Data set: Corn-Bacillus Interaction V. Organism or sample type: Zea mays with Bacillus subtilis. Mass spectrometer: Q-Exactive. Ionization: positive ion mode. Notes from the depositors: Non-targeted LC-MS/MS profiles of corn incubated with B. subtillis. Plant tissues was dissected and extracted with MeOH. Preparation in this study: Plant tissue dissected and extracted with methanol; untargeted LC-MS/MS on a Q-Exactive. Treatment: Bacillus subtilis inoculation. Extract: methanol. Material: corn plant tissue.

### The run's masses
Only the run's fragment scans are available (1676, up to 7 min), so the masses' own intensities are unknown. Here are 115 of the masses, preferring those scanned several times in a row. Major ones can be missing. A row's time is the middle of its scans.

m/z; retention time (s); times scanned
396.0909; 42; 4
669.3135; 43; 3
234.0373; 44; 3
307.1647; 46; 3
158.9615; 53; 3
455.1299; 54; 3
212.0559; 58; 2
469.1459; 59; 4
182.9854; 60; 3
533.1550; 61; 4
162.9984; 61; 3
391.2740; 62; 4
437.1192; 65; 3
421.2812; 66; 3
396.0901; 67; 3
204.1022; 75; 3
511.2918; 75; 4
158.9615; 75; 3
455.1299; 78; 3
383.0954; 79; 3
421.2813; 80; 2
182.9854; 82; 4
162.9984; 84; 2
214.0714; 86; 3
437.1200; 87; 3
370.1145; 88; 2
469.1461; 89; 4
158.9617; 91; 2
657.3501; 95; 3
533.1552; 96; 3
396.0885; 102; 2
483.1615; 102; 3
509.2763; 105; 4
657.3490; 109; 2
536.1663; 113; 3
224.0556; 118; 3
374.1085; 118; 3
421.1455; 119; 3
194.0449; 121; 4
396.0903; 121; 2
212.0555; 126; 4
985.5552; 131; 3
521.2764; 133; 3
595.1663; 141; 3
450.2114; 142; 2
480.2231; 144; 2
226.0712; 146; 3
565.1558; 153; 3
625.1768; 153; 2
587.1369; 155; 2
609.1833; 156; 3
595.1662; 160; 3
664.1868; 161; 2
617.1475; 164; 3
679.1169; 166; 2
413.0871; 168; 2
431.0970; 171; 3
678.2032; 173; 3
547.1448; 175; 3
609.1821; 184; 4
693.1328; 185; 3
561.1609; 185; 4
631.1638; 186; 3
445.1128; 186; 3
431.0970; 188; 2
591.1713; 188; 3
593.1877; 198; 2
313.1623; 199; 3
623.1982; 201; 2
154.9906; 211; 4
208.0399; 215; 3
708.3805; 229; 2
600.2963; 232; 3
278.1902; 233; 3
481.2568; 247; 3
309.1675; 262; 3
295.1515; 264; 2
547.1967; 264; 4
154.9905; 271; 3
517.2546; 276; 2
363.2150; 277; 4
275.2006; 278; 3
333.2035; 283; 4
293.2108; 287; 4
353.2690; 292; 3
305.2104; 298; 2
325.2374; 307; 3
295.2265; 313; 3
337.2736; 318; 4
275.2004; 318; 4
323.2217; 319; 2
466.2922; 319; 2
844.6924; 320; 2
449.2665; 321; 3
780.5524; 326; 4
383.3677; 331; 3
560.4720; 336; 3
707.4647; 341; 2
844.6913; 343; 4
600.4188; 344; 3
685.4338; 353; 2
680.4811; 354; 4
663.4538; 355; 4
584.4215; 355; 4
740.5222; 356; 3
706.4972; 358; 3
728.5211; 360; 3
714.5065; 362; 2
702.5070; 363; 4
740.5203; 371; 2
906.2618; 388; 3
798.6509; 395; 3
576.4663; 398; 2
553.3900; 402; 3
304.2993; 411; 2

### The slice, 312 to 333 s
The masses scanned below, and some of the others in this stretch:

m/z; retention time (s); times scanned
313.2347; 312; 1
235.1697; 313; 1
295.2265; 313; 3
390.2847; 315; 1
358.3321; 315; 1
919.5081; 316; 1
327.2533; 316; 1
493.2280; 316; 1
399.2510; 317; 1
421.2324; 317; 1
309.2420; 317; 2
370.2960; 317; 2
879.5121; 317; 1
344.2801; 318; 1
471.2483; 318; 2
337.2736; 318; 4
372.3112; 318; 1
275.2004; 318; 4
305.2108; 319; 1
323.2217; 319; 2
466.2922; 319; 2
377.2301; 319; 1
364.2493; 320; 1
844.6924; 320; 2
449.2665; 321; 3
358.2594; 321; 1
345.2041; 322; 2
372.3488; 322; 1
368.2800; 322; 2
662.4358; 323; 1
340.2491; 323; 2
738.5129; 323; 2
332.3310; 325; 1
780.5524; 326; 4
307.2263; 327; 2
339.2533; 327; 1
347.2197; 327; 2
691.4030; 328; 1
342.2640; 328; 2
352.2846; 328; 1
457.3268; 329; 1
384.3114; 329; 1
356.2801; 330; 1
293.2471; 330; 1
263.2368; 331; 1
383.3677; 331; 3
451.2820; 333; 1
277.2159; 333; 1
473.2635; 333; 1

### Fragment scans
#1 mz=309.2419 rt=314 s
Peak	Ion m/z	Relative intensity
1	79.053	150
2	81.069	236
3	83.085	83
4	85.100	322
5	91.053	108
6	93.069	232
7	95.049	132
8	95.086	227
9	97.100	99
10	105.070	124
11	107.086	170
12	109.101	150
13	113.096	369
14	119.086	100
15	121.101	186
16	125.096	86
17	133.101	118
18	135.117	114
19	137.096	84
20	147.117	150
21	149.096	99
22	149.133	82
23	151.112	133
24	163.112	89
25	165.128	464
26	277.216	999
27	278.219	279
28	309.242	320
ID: Composition C19H33O3+; not identified further. (p = 1.00). Class: Fatty Acyls.
Annotated peaks: 79.053 C6H7+; 81.069 C6H9+; 83.085 C6H11+; 85.100 C6H13+; 91.053 C7H7+; 93.069 C7H9+; 95.049 C6H7O+; 95.086 C7H11+; 105.070 C8H9+; 107.086 C8H11+; 109.101 C8H13+; 113.096 C7H13O+ (loss of C12H20O2); 119.086 C9H11+ (loss of C10H22O3); 121.101 C9H13+ (loss of C10H20O3); 125.096 C8H13O+ (loss of C11H20O2); 133.101 C10H13+ (loss of C9H20O3); 135.117 C10H15+ (loss of C9H18O3); 137.096 C9H13O+ (loss of C10H20O2); 147.117 C11H15+ (loss of C8H18O3); 149.096 C10H13O+ (loss of C9H20O2); 149.133 C11H17+ (loss of C8H16O3); 151.112 C10H15O+ (loss of C9H18O2); 163.112 C11H15O+ (loss of C8H18O2); 165.128 C11H17O+ (loss of C8H16O2); 277.216 C18H29O2+ (loss of CH4O); 309.242 C19H33O3+ (precursor)

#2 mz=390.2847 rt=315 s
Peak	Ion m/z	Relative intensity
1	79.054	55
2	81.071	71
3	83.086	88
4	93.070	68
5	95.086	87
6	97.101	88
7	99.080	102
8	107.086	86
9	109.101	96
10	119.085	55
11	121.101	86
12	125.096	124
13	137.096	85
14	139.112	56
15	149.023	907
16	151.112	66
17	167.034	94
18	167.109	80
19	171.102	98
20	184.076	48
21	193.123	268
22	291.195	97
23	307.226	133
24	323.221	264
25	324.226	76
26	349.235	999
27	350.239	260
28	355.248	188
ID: Likely formula C20H36O6 ([M+NH4]+, ion C20H40NO6+). (p = 0.94).
Annotated peaks: 79.054 C6H7+; 81.071 C6H9+; 83.086 C6H11+; 93.070 C7H9+; 95.086 C7H11+; 97.101 C7H13+; 99.080 C6H11O+; 107.086 C8H11+; 109.101 C8H13+; 119.085 C9H11+; 121.101 C9H13+; 125.096 C8H13O+; 137.096 C9H13O+; 139.112 C9H15O+; 149.023 C8H5O3+; 151.112 C10H15O+; 167.034 C8H7O4+; 171.102 C9H15O3+; 193.123 C12H17O2+; 291.195 C18H27O3+; 307.226 C19H31O3+; 323.221 C19H31O4+; 355.248 C20H35O5+ (loss of H2O + NH3)

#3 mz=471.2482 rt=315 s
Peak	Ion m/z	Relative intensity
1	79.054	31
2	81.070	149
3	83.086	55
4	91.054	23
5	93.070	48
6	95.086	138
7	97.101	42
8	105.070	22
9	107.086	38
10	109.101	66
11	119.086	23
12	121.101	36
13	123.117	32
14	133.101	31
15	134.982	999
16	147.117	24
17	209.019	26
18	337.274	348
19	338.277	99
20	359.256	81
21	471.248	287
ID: Likely formula C22H41O7P ([M+Na]+, ion C22H41NaO7P+). (p = 0.94). Class: Glycerophospholipids.
Annotated peaks: 81.070 C6H9+; 83.086 C6H11+; 93.070 C7H9+; 95.086 C7H11+; 97.101 C7H13+; 109.101 C8H13+; 134.982 CH5NaO4P+; 337.274 C21H37O3+ (loss of CH4NaO4P); 359.256 C21H36NaO3+ (loss of CH5O4P); 471.248 C22H41NaO7P+ (precursor)
Candidates for C22H41O7P [M+Na]+, with the chance of each: 0.43 CCCCCC=CCC=CCCCCCCCC(=O)OCC(O)COP(=O)(O)OC; 0.06 CCCCCC=CCC=CCCCCCCCC(=O)OC(CO)COP(=O)(O)OC (in silico); 0.51 none of these

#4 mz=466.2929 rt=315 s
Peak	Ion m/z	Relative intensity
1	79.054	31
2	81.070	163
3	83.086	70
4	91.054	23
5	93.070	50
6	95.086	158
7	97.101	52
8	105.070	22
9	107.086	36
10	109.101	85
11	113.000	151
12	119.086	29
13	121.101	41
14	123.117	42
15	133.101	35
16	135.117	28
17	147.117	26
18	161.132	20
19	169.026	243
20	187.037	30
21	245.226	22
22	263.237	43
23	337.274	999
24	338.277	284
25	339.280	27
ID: Elutes with scan 3, and together they fit one molecule, C22H41O7P, as [M+Na]+ there and [M+NH4]+ here. Tentatively CCCCCC=CCC=CCCCCCCCC(=O)OCC(O)COP(=O)(O)OC or a related isomer (C22H41O7P, [M+NH4]+). (p = 0.52). Class: Glycerophospholipids.
Annotated peaks: 81.070 C6H9+; 83.086 C6H11+; 93.070 C7H9+; 95.086 C7H11+; 97.101 C7H13+; 109.101 C8H13+; 113.000 CH6O4P+; 121.101 C9H13+; 123.117 C9H15+; 169.026 C4H10O5P+; 263.237 C18H31O+; 337.274 C21H37O3+

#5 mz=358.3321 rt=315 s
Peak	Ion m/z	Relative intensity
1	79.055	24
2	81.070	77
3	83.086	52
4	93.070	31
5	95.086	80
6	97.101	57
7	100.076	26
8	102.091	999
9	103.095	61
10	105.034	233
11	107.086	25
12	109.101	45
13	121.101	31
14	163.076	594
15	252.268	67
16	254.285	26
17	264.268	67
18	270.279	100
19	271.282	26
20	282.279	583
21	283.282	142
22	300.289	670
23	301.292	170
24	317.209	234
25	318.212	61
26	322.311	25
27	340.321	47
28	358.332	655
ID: Likely formula C21H43NO3 ([M+H]+, ion C21H44NO3+). (p = 0.79).
Annotated peaks: 81.070 C6H9+; 83.086 C6H11+; 95.086 C7H11+; 97.101 C7H13+; 102.091 C5H12NO+; 109.101 C8H13+; 252.268 C17H34N+ (loss of C4H10O3); 264.268 C18H34N+; 270.279 C17H36NO+ (loss of C4H8O2); 282.279 C18H36NO+ (loss of C3H8O2); 300.289 C18H38NO2+ (loss of C3H6O); 340.321 C21H42NO2+ (loss of H2O); 358.332 C21H44NO3+ (precursor)

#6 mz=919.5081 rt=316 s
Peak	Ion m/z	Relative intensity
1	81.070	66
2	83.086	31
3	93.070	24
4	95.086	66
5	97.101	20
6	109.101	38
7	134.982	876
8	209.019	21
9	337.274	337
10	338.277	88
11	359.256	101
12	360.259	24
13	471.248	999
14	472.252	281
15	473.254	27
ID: Comes out with scan 4, and the two masses fit one molecule, C22H41O7P, as [M+NH4]+ there and [2M+Na]+ here. That would make the ion C44H82NaO14P2+.
Annotated peaks: 81.070 C6H9+; 95.086 C7H11+; 134.982 CH5NaO4P+; 337.274 C21H37O3+; 359.256 C21H36NaO3+

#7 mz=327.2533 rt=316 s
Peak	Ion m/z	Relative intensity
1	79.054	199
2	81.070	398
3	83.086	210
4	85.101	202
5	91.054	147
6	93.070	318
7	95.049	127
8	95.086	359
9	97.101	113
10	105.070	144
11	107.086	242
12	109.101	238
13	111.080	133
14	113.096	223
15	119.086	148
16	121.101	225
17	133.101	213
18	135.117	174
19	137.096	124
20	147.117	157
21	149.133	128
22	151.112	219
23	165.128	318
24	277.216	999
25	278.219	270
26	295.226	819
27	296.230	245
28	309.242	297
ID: Likely formula C19H34O4 ([M+H]+, ion C19H35O4+). (p = 0.96). Class: Fatty Acyls.
Annotated peaks: 79.054 C6H7+; 81.070 C6H9+; 83.086 C6H11+; 85.101 C6H13+; 91.054 C7H7+; 93.070 C7H9+; 95.049 C6H7O+; 95.086 C7H11+; 97.101 C7H13+; 105.070 C8H9+; 107.086 C8H11+; 109.101 C8H13+; 111.080 C7H11O+; 113.096 C7H13O+; 119.086 C9H11+; 121.101 C9H13+; 133.101 C10H13+; 135.117 C10H15+ (loss of C9H20O4); 137.096 C9H13O+ (loss of C10H22O3); 147.117 C11H15+; 149.133 C11H17+ (loss of C8H18O4); 151.112 C10H15O+ (loss of C9H20O3); 165.128 C11H17O+ (loss of C8H18O3); 277.216 C18H29O2+; 295.226 C18H31O3+ (loss of CH4O); 309.242 C19H33O3+ (loss of H2O)
Candidates for C19H34O4 [M+H]+, with the chance of each: 0.22 methyl 9,12-dioxooctadecanoate, CCCCCCC(=O)CCC(=O)CCCCCCCC(=O)OC; 0.03 methyl 8,11-dioxooctadecanoate, CCCCCCCC(=O)CCC(=O)CCCCCCC(=O)OC; 0.75 none of these

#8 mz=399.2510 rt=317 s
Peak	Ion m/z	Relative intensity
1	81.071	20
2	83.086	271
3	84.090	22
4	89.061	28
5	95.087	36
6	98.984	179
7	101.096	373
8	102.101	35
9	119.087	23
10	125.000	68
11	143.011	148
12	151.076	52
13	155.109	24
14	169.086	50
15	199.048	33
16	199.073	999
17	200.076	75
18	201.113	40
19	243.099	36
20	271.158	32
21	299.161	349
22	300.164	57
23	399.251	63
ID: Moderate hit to Tri(butoxyethyl)phosphate, CCCCOCCOP(=O)(OCCOCCCC)OCCOCCCC; C18H39O7P as [M+H]+. The formula is firmer than the structure. Belongs to Organic phosphoric acids and derivatives.
Annotated peaks: 83.086 C6H11+; 98.984 H4O4P+; 101.096 C6H13O+; 125.000 C2H6O4P+; 143.011 C2H8O5P+; 199.073 C6H16O5P+; 243.099 C8H20O6P+ (loss of C10H20O); 299.161 C12H28O6P+ (loss of C6H12O); 399.251 C18H40O7P+ (precursor)

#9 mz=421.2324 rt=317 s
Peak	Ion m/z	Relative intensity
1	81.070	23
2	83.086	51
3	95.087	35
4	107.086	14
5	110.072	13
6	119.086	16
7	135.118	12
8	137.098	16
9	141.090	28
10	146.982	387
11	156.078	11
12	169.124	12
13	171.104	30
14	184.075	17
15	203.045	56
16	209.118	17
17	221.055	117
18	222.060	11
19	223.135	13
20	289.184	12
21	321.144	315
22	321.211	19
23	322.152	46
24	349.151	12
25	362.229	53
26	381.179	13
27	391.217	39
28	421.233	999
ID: Comes out with scan 8, and the two masses fit one molecule, C18H39O7P, as [M+H]+ there and [M+Na]+ here. So this ion is probably C18H39NaO7P+.
Annotated peaks: 81.070 C6H9+; 83.086 C6H11+; 95.087 C7H11+; 119.086 C9H11+; 141.090 C8H13O2+; 146.982 C2H5NaO4P+; 203.045 C6H13NaO4P+; 209.118 C12H17O3+; 221.055 C6H15NaO5P+; 321.144 C12H27NaO6P+ (loss of C6H12O); 421.233 C18H39NaO7P+ (precursor)
Candidates for C18H39O7P [M+Na]+, with the chance of each: 0.16 Tri(butoxyethyl)phosphate, CCCCOCCOP(=O)(OCCOCCCC)OCCOCCCC; 0.84 none of these

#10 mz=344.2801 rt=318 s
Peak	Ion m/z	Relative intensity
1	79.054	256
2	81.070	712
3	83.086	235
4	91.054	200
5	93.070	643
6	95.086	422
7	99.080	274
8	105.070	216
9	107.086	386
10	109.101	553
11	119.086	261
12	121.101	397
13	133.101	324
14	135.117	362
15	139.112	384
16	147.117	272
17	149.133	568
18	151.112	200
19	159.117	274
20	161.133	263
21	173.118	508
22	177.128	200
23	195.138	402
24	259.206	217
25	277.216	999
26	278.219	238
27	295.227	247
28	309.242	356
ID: Comes out with scan 7, and together they fit one molecule, C19H34O4, as [M+H]+ there and [M+NH4]+ here. The ion is then C19H38NO4+.
Annotated peaks: 79.054 C6H7+; 81.070 C6H9+; 83.086 C6H11+; 91.054 C7H7+; 93.070 C7H9+; 95.086 C7H11+; 99.080 C6H11O+; 105.070 C8H9+; 107.086 C8H11+; 109.101 C8H13+; 119.086 C9H11+; 121.101 C9H13+; 133.101 C10H13+; 135.117 C10H15+; 139.112 C9H15O+; 147.117 C11H15+; 149.133 C11H17+; 151.112 C10H15O+; 159.117 C12H15+; 161.133 C12H17+; 173.118 C9H17O3+ (loss of C10H21NO); 177.128 C12H17O+; 259.206 C18H27O+; 277.216 C18H29O2+; 295.227 C18H31O3+; 309.242 C19H33O3+ (loss of H2O + NH3)

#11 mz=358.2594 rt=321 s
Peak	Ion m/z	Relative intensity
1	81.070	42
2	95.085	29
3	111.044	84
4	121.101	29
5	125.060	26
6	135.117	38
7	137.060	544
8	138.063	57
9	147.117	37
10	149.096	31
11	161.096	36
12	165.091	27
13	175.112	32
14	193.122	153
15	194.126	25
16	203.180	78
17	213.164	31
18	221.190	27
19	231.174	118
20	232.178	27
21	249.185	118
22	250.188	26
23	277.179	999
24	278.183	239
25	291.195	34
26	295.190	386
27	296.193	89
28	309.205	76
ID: Likely formula C19H32O5 ([M+NH4]+, ion C19H36NO5+). (p = 0.99).
Annotated peaks: 81.070 C6H9+; 111.044 C6H7O2+; 137.060 C8H9O2+; 193.122 C12H17O2+; 231.174 C16H23O+; 249.185 C16H25O2+; 277.179 C17H25O3+; 295.190 C17H27O4+; 309.205 C18H29O4+
Candidates for C19H32O5 [M+NH4]+, with the chance of each: 0.38 COC(=O)CCCCCCCCCCC1(OC)OC(=O)C(C)=C1C; 0.62 none of these

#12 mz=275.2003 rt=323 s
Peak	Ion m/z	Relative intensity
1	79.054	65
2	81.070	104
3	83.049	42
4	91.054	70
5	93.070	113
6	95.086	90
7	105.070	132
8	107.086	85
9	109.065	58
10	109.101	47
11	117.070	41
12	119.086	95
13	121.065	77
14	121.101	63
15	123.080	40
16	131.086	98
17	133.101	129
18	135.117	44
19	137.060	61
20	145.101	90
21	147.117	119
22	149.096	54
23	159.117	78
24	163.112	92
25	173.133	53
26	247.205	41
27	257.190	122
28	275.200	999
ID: Composition C18H27O2+; not identified further. (p = 1.00). Class: Fatty Acyls. May be an in-source fragment.
Annotated peaks: 79.054 C6H7+ (loss of C12H20O2); 81.070 C6H9+ (loss of C12H18O2); 83.049 C5H7O+ (loss of C13H20O); 91.054 C7H7+ (loss of C11H20O2); 93.070 C7H9+ (loss of C11H18O2); 95.086 C7H11+ (loss of C11H16O2); 105.070 C8H9+ (loss of C10H18O2); 107.086 C8H11+ (loss of C10H16O2); 109.065 C7H9O+ (loss of C11H18O); 109.101 C8H13+ (loss of C10H14O2); 117.070 C9H9+ (loss of C9H18O2); 119.086 C9H11+ (loss of C9H16O2); 121.065 C8H9O+ (loss of C10H18O); 121.101 C9H13+ (loss of C9H14O2); 123.080 C8H11O+ (loss of C10H16O); 131.086 C10H11+ (loss of C8H16O2); 133.101 C10H13+ (loss of C8H14O2); 135.117 C10H15+ (loss of C8H12O2); 137.060 C8H9O2+ (loss of C10H18); 145.101 C11H13+ (loss of C7H14O2); 147.117 C11H15+ (loss of C7H12O2); 149.096 C10H13O+ (loss of C8H14O); 159.117 C12H15+ (loss of C6H12O2); 163.112 C11H15O+ (loss of C7H12O); 173.133 C13H17+ (loss of C5H10O2); 247.205 C17H27O+ (loss of CO); 257.190 C18H25O+ (loss of H2O); 275.200 C18H27O2+ (precursor)

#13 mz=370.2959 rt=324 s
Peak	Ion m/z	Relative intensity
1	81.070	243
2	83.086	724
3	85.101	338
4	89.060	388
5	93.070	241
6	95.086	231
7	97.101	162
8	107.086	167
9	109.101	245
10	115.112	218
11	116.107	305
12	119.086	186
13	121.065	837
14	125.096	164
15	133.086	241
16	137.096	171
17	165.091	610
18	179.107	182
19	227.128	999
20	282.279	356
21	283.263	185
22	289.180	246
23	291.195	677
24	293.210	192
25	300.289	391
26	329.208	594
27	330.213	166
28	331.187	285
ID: Composition C21H40NO4+; not identified further. (p = 0.99).
Annotated peaks: 81.070 C6H9+; 83.086 C6H11+; 85.101 C6H13+; 93.070 C7H9+; 95.086 C7H11+; 97.101 C7H13+; 107.086 C8H11+; 109.101 C8H13+; 115.112 C7H15O+; 119.086 C9H11+; 121.065 C8H9O+; 125.096 C8H13O+; 137.096 C9H13O+; 165.091 C10H13O2+; 179.107 C11H15O2+; 227.128 C12H19O4+ (loss of C9H21N); 282.279 C18H36NO+ (loss of C3H4O3); 283.263 C18H35O2+ (loss of C3H5NO2); 293.210 C18H29O3+; 300.289 C18H38NO2+ (loss of C3H2O2)

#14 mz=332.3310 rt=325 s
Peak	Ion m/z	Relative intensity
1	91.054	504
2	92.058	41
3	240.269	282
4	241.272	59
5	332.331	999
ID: [M]+ of C23H42N: Benzyl-dimethyl-tetradecylammonium, CCCCCCCCCCCCCC[N+](C)(C)Cc1ccccc1, or an isomer much like it. (p = 0.94). Class: Benzene and substituted derivatives.
Annotated peaks: 91.054 C7H7+; 240.269 C16H34N+ (loss of C7H8); 332.331 C23H42N+ (precursor)

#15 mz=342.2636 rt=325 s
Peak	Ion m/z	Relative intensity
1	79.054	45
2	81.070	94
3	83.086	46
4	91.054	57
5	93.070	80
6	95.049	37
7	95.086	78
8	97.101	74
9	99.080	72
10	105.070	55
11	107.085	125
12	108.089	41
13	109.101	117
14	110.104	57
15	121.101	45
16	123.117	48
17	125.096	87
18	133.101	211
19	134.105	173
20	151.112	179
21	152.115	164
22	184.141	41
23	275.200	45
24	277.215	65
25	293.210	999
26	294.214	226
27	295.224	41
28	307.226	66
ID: Likely formula C19H32O4 ([M+NH4]+, ion C19H36NO4+). (p = 0.93). Class: Fatty Acyls.
Annotated peaks: 79.054 C6H7+; 81.070 C6H9+; 83.086 C6H11+; 91.054 C7H7+; 93.070 C7H9+; 95.086 C7H11+; 97.101 C7H13+; 99.080 C6H11O+; 105.070 C8H9+; 107.085 C8H11+; 109.101 C8H13+; 121.101 C9H13+; 123.117 C9H15+; 125.096 C8H13O+; 133.101 C10H13+; 151.112 C10H15O+ (loss of C9H21NO3); 275.200 C18H27O2+; 277.215 C18H29O2+; 293.210 C18H29O3+; 307.226 C19H31O3+ (loss of H2O + NH3)

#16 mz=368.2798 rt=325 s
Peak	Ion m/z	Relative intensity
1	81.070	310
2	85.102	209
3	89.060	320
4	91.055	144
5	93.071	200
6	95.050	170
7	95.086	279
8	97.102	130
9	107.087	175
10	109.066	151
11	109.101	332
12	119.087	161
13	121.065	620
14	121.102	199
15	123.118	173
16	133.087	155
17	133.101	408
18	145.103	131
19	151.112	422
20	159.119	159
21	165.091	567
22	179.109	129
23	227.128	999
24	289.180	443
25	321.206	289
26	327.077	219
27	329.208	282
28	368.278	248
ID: Likely formula C21H34O4 ([M+NH4]+, ion C21H38NO4+). (p = 0.91). Class: Prenol lipids.
Annotated peaks: 81.070 C6H9+; 85.102 C6H13+; 91.055 C7H7+; 93.071 C7H9+; 95.050 C6H7O+; 95.086 C7H11+; 97.102 C7H13+; 109.101 C8H13+; 121.065 C8H9O+; 133.101 C10H13+; 151.112 C10H15O+; 165.091 C10H13O2+; 227.128 C12H19O4+ (loss of C9H19N); 368.278 C21H38NO4+ (precursor)

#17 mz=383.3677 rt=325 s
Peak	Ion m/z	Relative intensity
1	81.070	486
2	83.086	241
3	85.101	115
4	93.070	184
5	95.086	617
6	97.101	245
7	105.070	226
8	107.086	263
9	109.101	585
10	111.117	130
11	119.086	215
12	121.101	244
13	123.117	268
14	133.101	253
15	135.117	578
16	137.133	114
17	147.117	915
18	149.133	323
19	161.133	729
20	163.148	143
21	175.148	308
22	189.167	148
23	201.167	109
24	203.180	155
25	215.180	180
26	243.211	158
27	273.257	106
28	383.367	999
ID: Composition C28H47+; not identified further. (p = 1.00). Class: Steroids and steroid derivatives.
Annotated peaks: 81.070 C6H9+; 83.086 C6H11+; 85.101 C6H13+; 93.070 C7H9+; 95.086 C7H11+; 97.101 C7H13+; 105.070 C8H9+; 107.086 C8H11+; 109.101 C8H13+; 111.117 C8H15+; 119.086 C9H11+; 121.101 C9H13+; 123.117 C9H15+; 133.101 C10H13+; 135.117 C10H15+; 137.133 C10H17+; 147.117 C11H15+; 149.133 C11H17+; 161.133 C12H17+; 163.148 C12H19+; 175.148 C13H19+; 203.180 C15H23+ (loss of C13H24); 215.180 C16H23+ (loss of C12H24); 243.211 C18H27+ (loss of C10H20); 273.257 C20H33+ (loss of C8H14); 383.367 C28H47+ (precursor)
Candidates, with the chance of each: 0.26 Campesterol, CC(C)C(C)CCC(C)C1CCC2C3CC=C4CC(O)CCC4(C)C3CCC12C as [M+H-H2O]+; 0.04 6alpha-hydroxycampestanol, CC(C)C(C)CCC(C)C1CCC2C3CC(O)C4CC(O)CCC4(C)C3CCC12C as [M+H-2H2O]+; 0.70 none of these

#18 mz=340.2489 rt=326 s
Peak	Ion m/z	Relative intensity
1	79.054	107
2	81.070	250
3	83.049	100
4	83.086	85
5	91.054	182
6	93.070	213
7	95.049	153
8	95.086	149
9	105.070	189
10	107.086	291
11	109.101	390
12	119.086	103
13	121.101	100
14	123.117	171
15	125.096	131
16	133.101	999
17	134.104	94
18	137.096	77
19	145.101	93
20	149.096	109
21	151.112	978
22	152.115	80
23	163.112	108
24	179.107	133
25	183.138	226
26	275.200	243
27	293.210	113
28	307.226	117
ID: Composition C19H34NO4+; not identified further. (p = 1.00).
Annotated peaks: 79.054 C6H7+; 81.070 C6H9+; 83.049 C5H7O+; 83.086 C6H11+; 91.054 C7H7+; 93.070 C7H9+; 95.049 C6H7O+; 95.086 C7H11+; 105.070 C8H9+; 107.086 C8H11+; 109.101 C8H13+; 119.086 C9H11+; 121.101 C9H13+; 123.117 C9H15+; 125.096 C8H13O+; 133.101 C10H13+; 137.096 C9H13O+; 145.101 C11H13+; 149.096 C10H13O+ (loss of C9H21NO3); 151.112 C10H15O+ (loss of C9H19NO3); 163.112 C11H15O+ (loss of C8H19NO3); 179.107 C11H15O2+ (loss of C8H19NO2); 183.138 C11H19O2+ (loss of C8H15NO2); 275.200 C18H27O2+; 293.210 C18H29O3+ (loss of CH5NO)

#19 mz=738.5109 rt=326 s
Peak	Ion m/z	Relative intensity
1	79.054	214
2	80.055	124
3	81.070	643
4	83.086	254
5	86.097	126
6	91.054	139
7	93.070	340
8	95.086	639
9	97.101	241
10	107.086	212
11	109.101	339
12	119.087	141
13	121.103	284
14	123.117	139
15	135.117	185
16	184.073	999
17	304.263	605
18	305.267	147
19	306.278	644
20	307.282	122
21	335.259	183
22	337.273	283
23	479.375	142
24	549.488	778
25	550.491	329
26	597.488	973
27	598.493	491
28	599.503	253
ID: Composition C41H73NO8P+; not identified further. (p = 1.00). Class: Glycerophospholipids.
Annotated peaks: 79.054 C6H7+; 81.070 C6H9+; 83.086 C6H11+; 86.097 C5H12N+; 91.054 C7H7+; 93.070 C7H9+; 95.086 C7H11+; 97.101 C7H13+; 107.086 C8H11+; 109.101 C8H13+; 123.117 C9H15+; 135.117 C10H15+; 184.073 C5H15NO4P+; 304.263 C20H34NO+; 306.278 C20H36NO+; 335.259 C21H35O3+; 337.273 C21H37O3+; 479.375 C29H51O5+; 549.488 C35H65O4+ (loss of C6H8NO4P); 597.488 C39H65O4+ (loss of C2H8NO4P); 599.503 C39H67O4+ (loss of C2H6NO4P)

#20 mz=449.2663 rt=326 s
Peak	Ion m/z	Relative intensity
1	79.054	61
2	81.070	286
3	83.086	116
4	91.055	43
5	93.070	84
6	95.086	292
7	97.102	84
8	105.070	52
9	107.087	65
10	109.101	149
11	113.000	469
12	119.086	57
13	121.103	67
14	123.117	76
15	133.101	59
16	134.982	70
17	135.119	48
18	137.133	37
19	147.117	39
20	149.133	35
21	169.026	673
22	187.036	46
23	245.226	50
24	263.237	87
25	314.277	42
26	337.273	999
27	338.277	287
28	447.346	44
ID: Appears at about the same time as scan 4, and the two masses fit one molecule, C22H41O7P, as [M+NH4]+ there and [M+H]+ here. That would make the ion C22H42O7P+.
Annotated peaks: 79.054 C6H7+; 81.070 C6H9+; 83.086 C6H11+; 91.055 C7H7+; 93.070 C7H9+; 95.086 C7H11+; 105.070 C8H9+; 109.101 C8H13+; 113.000 CH6O4P+; 119.086 C9H11+; 123.117 C9H15+; 133.101 C10H13+; 169.026 C4H10O5P+; 187.036 C4H12O6P+; 245.226 C18H29+; 263.237 C18H31O+ (loss of C4H11O6P); 337.273 C21H37O3+ (loss of CH5O4P)
Candidates for C22H41O7P [M+H]+, with the chance of each: 0.44 CCCCCC=CCC=CCCCCCCCC(=O)OCC(O)COP(=O)(O)OC; 0.05 CCCCCC=CCC=CCCCCCCCC(=O)OC(CO)COP(=O)(O)OC (in silico); 0.51 none of these

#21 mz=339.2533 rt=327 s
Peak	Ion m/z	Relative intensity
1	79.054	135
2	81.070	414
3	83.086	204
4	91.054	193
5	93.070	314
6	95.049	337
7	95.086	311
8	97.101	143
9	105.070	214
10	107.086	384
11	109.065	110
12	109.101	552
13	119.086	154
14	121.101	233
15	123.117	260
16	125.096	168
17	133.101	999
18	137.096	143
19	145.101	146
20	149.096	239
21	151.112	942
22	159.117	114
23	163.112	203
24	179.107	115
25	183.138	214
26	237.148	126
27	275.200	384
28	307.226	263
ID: Likely formula C20H34O4 ([M+H]+, ion C20H35O4+). (p = 0.87).
Annotated peaks: 79.054 C6H7+; 81.070 C6H9+; 83.086 C6H11+; 91.054 C7H7+; 93.070 C7H9+; 95.049 C6H7O+; 95.086 C7H11+; 97.101 C7H13+; 105.070 C8H9+; 107.086 C8H11+; 109.065 C7H9O+; 109.101 C8H13+; 119.086 C9H11+; 121.101 C9H13+; 123.117 C9H15+; 125.096 C8H13O+; 133.101 C10H13+; 137.096 C9H13O+; 145.101 C11H13+; 149.096 C10H13O+ (loss of C10H22O3); 151.112 C10H15O+ (loss of C10H20O3); 159.117 C12H15+; 163.112 C11H15O+ (loss of C9H20O3); 179.107 C11H15O2+ (loss of C9H20O2); 183.138 C11H19O2+ (loss of C9H16O2); 237.148 C14H21O3+ (loss of C6H14O); 275.200 C18H27O2+; 307.226 C19H31O3+ (loss of CH4O)

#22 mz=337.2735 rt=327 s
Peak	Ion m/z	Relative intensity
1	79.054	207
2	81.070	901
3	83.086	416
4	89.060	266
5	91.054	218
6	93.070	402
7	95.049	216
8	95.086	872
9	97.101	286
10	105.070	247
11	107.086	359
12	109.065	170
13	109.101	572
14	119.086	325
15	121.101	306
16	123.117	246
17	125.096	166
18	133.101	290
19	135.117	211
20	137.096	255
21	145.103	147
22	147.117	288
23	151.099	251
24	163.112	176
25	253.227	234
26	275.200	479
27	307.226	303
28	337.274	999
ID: Composition C21H37O3+; not identified further. (p = 1.00).
Annotated peaks: 79.054 C6H7+; 81.070 C6H9+; 83.086 C6H11+; 91.054 C7H7+; 93.070 C7H9+; 95.049 C6H7O+; 95.086 C7H11+; 97.101 C7H13+; 105.070 C8H9+; 107.086 C8H11+; 109.065 C7H9O+; 109.101 C8H13+; 119.086 C9H11+; 121.101 C9H13+; 123.117 C9H15+; 125.096 C8H13O+; 133.101 C10H13+; 135.117 C10H15+; 137.096 C9H13O+; 147.117 C11H15+ (loss of C10H22O3); 163.112 C11H15O+ (loss of C10H22O2); 275.200 C18H27O2+; 307.226 C19H31O3+ (loss of C2H6); 337.274 C21H37O3+ (precursor)

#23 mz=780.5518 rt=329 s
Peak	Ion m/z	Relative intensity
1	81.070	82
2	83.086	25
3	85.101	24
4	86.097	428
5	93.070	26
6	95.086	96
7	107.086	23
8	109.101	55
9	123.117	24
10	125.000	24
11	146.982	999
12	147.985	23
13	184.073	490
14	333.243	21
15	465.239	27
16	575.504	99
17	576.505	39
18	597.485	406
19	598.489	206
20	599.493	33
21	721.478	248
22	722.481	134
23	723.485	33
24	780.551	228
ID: Likely formula C42H80NO8P ([M+Na]+, ion C42H80NNaO8P+). (p = 0.97). Class: Glycerophospholipids.
Annotated peaks: 81.070 C6H9+; 86.097 C5H12N+; 95.086 C7H11+; 109.101 C8H13+; 146.982 C2H5NaO4P+; 721.478 C39H71NaO8P+ (loss of C3H9N); 780.551 C42H80NNaO8P+ (precursor)

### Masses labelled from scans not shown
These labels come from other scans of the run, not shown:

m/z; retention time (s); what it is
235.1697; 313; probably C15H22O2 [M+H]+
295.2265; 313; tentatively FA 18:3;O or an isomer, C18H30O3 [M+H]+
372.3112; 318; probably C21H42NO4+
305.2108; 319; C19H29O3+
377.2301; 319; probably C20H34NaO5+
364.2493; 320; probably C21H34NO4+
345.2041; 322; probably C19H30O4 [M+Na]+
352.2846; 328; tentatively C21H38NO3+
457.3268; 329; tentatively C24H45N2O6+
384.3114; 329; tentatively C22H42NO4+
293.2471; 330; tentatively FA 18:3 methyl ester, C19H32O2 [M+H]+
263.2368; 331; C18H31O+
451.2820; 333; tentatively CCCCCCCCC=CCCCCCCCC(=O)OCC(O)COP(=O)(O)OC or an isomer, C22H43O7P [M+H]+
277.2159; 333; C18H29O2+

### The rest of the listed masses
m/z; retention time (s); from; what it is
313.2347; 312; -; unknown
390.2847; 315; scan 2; probably C20H36O6 [M+NH4]+
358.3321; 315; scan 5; probably C21H43NO3 [M+H]+
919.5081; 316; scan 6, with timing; probably [2M+Na]+ of the molecule that gives 466.2922 (tentatively CCCCCC=CCC=CCCCCCCCC(=O)OCC(O)COP(=O)(O)OC or an isomer)
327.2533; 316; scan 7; probably C19H34O4 [M+H]+
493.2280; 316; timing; probably [M+2Na-H]+ of the molecule that gives 466.2922 (tentatively CCCCCC=CCC=CCCCCCCCC(=O)OCC(O)COP(=O)(O)OC or an isomer)
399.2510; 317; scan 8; tentatively Tri(butoxyethyl)phosphate or an isomer, C18H39O7P [M+H]+, usually a lab contaminant
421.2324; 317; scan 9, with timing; probably [M+Na]+ of the molecule that gives 399.2510 (tentatively Tri(butoxyethyl)phosphate or an isomer), usually a lab contaminant
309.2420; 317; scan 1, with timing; probably [M+H-H2O]+ of the molecule that gives 327.2533 (C19H34O4)
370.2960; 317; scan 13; C21H40NO4+
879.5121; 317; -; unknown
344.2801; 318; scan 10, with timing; probably [M+NH4]+ of the molecule that gives 327.2533 (C19H34O4)
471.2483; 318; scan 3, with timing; probably [M+Na]+ of the molecule that gives 466.2922 (tentatively CCCCCC=CCC=CCCCCCCCC(=O)OCC(O)COP(=O)(O)OC or an isomer)
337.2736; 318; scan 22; C21H37O3+
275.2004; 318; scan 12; C18H27O2+
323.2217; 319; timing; probably [M+H]+ of the molecule that gives 345.2041 (C19H30O4)
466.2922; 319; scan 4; tentatively CCCCCC=CCC=CCCCCCCCC(=O)OCC(O)COP(=O)(O)OC or an isomer, C22H41O7P [M+NH4]+
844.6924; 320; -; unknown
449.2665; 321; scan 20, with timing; probably [M+H]+ of the molecule that gives 466.2922 (tentatively CCCCCC=CCC=CCCCCCCCC(=O)OCC(O)COP(=O)(O)OC or an isomer)
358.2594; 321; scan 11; probably C19H32O5 [M+NH4]+
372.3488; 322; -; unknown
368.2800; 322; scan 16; probably C21H34O4 [M+NH4]+
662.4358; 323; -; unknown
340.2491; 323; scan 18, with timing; probably [M+NH4]+ of the molecule that gives 345.2041 (C19H30O4)
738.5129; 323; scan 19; C41H73NO8P+
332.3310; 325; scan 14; Benzyl-dimethyl-tetradecylammonium or an isomer, C23H42N [M]+, usually a lab contaminant
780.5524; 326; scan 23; probably C42H80NO8P [M+Na]+
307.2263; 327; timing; probably [M+H-H2O]+ of the molecule that gives 342.2640 (C19H32O4)
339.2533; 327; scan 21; probably C20H34O4 [M+H]+
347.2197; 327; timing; probably [M+Na]+ of the molecule that gives 342.2640 (C19H32O4)
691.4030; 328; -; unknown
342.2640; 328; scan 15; probably C19H32O4 [M+NH4]+
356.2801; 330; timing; probably [M+NH4]+ of the molecule that gives 339.2533 (C20H34O4)
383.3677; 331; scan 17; C28H47+
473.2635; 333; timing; probably [M+Na]+ of the molecule that gives 451.2820 (tentatively CCCCCCCCC=CCCCCCCCC(=O)OCC(O)COP(=O)(O)OC or an isomer)

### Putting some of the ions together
- At 316 s, 3 masses probably come from one molecule, C19H34O4: 327.2533 [M+H]+, 344.2801 [M+NH4]+ and 309.2420 [M+H-H2O]+.
- At 317 s, 2 masses probably come from one molecule, tentatively Tri(butoxyethyl)phosphate or an isomer (C18H39O7P), usually a lab contaminant: 399.2510 [M+H]+ and 421.2324 [M+Na]+.
- At 319 s, 5 masses probably come from one molecule, tentatively CCCCCC=CCC=CCCCCCCCC(=O)OCC(O)COP(=O)(O)OC or an isomer (C22H41O7P): 466.2922 [M+NH4]+, 449.2665 [M+H]+, 471.2483 [M+Na]+, 493.2280 [M+2Na-H]+ and 919.5081 [2M+Na]+.
- At 322 s, 3 masses probably come from one molecule, C19H30O4: 345.2041 [M+Na]+, 323.2217 [M+H]+ and 340.2491 [M+NH4]+.
- At 327 s, 2 masses probably come from one molecule, C20H34O4: 339.2533 [M+H]+ and 356.2801 [M+NH4]+.
- At 328 s, 3 masses probably come from one molecule, C19H32O4: 342.2640 [M+NH4]+, 347.2197 [M+Na]+ and 307.2263 [M+H-H2O]+.
- At 333 s, 2 masses probably come from one molecule, tentatively CCCCCCCCC=CCCCCCCCC(=O)OCC(O)COP(=O)(O)OC or an isomer (C22H43O7P): 451.2820 [M+H]+ and 473.2635 [M+Na]+.